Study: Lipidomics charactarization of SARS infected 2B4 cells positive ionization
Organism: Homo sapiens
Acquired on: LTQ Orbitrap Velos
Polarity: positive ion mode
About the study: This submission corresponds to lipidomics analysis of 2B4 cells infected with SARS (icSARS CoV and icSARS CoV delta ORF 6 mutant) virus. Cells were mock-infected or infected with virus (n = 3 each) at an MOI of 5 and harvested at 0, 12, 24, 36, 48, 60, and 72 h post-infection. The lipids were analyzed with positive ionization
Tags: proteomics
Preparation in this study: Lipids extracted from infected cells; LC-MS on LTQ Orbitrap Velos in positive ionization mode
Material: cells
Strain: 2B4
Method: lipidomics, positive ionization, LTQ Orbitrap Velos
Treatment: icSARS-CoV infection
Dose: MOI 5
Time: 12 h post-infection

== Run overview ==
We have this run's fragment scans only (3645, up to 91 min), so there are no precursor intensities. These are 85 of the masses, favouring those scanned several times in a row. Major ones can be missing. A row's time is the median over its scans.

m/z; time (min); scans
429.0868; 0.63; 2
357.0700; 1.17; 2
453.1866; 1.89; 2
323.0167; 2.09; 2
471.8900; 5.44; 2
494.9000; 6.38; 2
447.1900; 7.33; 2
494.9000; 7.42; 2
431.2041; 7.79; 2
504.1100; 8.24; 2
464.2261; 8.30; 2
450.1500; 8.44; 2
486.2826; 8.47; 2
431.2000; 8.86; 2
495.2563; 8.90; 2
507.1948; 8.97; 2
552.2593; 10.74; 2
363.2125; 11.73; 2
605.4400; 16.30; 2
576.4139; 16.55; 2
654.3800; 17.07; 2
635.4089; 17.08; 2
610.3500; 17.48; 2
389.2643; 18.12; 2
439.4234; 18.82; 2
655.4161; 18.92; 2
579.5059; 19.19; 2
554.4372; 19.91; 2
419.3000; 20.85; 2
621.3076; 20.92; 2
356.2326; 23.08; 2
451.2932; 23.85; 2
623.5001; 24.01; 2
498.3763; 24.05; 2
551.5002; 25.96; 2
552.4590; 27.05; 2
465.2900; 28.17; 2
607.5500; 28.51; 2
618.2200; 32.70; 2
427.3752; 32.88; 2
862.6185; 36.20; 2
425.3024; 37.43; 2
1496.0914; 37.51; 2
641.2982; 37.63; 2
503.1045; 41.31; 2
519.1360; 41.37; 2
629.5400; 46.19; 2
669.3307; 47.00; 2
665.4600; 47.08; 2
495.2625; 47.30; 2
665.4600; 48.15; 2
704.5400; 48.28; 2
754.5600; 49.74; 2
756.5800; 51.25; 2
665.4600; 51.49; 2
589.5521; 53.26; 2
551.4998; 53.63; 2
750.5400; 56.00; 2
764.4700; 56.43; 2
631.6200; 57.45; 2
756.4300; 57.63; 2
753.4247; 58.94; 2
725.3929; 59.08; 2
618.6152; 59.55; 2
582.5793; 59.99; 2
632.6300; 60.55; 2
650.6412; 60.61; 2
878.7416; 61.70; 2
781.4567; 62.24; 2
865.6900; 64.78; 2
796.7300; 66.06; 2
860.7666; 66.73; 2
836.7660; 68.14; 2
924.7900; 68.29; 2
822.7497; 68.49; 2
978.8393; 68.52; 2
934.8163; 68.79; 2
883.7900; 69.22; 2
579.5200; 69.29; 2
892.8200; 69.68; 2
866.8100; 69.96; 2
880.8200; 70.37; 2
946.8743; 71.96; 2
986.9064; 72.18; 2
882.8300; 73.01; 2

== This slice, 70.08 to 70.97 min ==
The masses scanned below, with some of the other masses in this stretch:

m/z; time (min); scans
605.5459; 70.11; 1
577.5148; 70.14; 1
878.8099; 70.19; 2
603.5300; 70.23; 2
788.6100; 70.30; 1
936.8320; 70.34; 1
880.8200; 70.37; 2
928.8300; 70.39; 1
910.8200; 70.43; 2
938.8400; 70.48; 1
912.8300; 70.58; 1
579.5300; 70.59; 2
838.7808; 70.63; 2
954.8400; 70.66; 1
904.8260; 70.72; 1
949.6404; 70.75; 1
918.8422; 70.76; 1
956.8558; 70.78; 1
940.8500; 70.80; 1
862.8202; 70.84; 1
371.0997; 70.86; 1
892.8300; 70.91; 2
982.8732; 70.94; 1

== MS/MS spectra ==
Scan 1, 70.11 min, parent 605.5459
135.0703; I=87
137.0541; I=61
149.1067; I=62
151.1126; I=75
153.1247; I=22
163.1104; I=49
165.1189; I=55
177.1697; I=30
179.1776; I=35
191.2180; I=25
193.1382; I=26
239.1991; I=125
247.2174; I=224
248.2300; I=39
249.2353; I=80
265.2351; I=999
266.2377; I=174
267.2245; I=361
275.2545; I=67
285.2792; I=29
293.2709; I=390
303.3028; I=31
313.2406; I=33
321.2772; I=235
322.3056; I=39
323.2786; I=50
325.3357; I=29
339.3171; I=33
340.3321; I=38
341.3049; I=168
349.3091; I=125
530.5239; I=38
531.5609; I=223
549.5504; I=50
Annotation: Tentative composition C39H73O4+. This scan alone may not settle the call.

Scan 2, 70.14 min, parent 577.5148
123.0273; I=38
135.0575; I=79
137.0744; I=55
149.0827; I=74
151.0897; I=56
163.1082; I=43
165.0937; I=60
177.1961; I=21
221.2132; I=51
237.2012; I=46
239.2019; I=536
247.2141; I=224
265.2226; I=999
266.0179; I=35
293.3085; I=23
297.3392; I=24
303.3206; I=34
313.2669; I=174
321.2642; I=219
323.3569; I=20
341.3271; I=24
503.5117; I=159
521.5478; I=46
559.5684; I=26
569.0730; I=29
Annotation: Tentative composition C37H69O4+. This scan alone may not settle the call.

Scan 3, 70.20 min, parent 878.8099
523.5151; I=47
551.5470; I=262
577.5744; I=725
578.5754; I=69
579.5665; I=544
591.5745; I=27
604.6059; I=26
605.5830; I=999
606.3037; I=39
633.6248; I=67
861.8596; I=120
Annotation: Tentative composition C55H108NO6+.
Annotated peaks: m/z 605.5830 C40H77O3+; m/z 579.5665 C38H75O3+

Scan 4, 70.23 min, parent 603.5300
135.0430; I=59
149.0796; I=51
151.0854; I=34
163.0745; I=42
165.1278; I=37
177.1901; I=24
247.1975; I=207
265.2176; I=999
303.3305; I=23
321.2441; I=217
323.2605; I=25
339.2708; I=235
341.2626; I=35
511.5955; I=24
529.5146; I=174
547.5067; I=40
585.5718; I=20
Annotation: The ion is C39H71O4+. This scan alone may not settle the call.

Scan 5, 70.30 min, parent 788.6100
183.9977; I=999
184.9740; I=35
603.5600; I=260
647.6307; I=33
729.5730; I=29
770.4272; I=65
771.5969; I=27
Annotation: Tentative composition C44H87NO8P+. This scan alone may not settle the call.

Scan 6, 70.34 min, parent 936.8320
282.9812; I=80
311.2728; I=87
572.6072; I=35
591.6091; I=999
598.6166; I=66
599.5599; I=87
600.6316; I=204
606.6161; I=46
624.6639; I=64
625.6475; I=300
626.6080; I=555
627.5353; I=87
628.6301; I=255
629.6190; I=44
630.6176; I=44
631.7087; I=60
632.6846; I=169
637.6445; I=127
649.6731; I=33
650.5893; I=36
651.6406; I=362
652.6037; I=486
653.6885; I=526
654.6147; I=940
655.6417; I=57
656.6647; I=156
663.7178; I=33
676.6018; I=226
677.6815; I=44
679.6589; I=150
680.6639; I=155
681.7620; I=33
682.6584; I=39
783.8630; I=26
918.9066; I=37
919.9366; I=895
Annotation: Tentative composition C61H110NO5+. This scan alone may not settle the call.

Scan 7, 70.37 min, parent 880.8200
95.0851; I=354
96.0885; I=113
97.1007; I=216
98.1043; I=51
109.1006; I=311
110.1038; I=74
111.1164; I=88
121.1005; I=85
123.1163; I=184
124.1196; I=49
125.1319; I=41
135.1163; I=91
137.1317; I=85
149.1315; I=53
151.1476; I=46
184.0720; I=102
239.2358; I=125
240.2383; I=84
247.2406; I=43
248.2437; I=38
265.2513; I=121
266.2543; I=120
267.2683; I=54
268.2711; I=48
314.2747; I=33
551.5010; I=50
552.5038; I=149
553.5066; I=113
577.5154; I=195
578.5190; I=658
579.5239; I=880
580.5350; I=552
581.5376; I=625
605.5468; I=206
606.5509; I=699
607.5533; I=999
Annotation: Tentative composition C55H108NO6+. What was isolated is the M+2 isotope of that ion.

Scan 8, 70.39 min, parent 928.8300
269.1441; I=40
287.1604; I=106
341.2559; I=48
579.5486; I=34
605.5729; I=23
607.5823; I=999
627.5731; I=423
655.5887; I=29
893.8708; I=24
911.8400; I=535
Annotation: Tentative composition C59H110NO6+.

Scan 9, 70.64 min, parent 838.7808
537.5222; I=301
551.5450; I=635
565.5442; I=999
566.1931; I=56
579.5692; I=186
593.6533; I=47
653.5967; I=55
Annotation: Tentative composition C52H104NO6+. This scan alone may not settle the call.

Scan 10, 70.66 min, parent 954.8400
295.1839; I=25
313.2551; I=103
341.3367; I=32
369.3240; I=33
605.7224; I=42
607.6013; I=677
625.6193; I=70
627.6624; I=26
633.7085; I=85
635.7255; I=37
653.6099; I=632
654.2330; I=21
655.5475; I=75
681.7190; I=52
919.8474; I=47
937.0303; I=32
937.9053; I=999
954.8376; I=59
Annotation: Tentative composition C61H112NO6+. This scan alone may not settle the call.
Annotated peaks: m/z 954.8376 C61H112NO6+ precursor; m/z 653.6099 C44H79NO2+•; m/z 607.6013 C40H79O3+

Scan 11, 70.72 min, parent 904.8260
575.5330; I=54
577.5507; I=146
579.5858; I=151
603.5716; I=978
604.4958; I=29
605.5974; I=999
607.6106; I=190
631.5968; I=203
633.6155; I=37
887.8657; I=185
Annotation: Tentative composition C57H110NO6+. This scan alone may not settle the call.

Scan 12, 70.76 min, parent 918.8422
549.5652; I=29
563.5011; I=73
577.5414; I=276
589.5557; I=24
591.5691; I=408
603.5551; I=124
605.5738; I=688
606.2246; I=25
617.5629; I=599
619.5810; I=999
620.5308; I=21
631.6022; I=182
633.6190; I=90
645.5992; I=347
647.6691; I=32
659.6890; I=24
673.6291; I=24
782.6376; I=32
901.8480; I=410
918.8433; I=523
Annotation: Tentative composition C58H112NO6+.

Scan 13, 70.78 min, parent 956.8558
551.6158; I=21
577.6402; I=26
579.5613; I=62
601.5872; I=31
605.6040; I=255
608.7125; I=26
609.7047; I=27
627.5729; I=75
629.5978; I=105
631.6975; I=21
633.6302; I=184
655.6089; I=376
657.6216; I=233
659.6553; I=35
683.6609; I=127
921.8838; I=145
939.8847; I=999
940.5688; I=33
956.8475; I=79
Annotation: Tentative composition C61H114NO6+. This scan alone may not settle the call.

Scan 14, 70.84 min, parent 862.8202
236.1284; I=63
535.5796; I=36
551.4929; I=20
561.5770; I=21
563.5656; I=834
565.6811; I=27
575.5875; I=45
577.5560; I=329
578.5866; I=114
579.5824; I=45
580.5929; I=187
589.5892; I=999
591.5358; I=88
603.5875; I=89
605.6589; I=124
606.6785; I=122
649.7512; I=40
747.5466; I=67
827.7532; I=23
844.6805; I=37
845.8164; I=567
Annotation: The ion is C55H108NO5+. This scan alone may not settle the call.
Annotated peaks: m/z 605.6589 C42H85O+; m/z 589.5892 C40H77O2+; m/z 578.5866 C38H76NO2+

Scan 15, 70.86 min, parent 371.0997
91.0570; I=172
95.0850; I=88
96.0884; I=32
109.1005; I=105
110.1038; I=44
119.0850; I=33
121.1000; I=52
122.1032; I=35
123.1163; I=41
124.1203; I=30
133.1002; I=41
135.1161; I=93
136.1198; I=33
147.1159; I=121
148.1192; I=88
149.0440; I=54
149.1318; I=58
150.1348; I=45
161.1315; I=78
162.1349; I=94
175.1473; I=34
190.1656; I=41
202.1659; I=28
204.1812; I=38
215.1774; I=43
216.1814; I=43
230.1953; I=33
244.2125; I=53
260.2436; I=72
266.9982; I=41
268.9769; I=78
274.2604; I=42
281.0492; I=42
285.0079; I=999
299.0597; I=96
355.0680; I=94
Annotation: Reads as siloxane background ion.

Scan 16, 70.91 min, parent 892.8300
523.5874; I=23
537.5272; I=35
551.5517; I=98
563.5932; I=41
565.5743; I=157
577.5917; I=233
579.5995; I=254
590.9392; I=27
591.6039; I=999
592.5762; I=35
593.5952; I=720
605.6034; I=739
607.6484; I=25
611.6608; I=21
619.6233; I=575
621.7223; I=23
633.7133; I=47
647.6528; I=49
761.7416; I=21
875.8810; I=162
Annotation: Tentative composition C56H110NO6+.

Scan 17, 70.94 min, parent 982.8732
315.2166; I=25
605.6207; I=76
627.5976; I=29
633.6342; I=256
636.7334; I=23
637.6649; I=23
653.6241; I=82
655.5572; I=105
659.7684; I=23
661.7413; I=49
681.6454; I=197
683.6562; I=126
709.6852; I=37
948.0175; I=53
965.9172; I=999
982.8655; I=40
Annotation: Tentative composition C63H116NO6+. Much of the strong signal is not assigned to this ion.

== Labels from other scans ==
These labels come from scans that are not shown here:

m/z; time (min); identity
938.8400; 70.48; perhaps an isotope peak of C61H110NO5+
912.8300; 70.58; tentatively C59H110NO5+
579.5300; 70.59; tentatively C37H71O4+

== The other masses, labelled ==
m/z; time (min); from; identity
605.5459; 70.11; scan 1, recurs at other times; tentatively C39H73O4+ (perhaps background, or a peak's tail)
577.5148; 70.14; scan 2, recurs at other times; tentatively C37H69O4+ (perhaps background, or a peak's tail)
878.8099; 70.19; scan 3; tentatively C55H108NO6+
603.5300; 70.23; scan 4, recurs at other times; probably C39H71O4+ (perhaps background, or a peak's tail)
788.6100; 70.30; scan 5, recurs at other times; tentatively C44H87NO8P+ (perhaps background, or a peak's tail)
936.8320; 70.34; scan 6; tentatively C61H110NO5+
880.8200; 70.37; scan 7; perhaps an isotope peak of C55H108NO6+
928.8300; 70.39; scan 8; tentatively C59H110NO6+
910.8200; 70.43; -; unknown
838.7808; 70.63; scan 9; tentatively C52H104NO6+
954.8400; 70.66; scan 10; tentatively C61H112NO6+
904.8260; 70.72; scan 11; tentatively C57H110NO6+
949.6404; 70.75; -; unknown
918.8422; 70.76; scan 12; tentatively C58H112NO6+
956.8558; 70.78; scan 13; tentatively C61H114NO6+
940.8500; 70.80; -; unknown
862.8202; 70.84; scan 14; probably C55H108NO5+
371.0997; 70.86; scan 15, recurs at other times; probably a siloxane background ion (perhaps background, or a peak's tail)
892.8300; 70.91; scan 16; tentatively C56H110NO6+
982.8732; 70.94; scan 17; tentatively C63H116NO6+ (the spectrum may be mixed)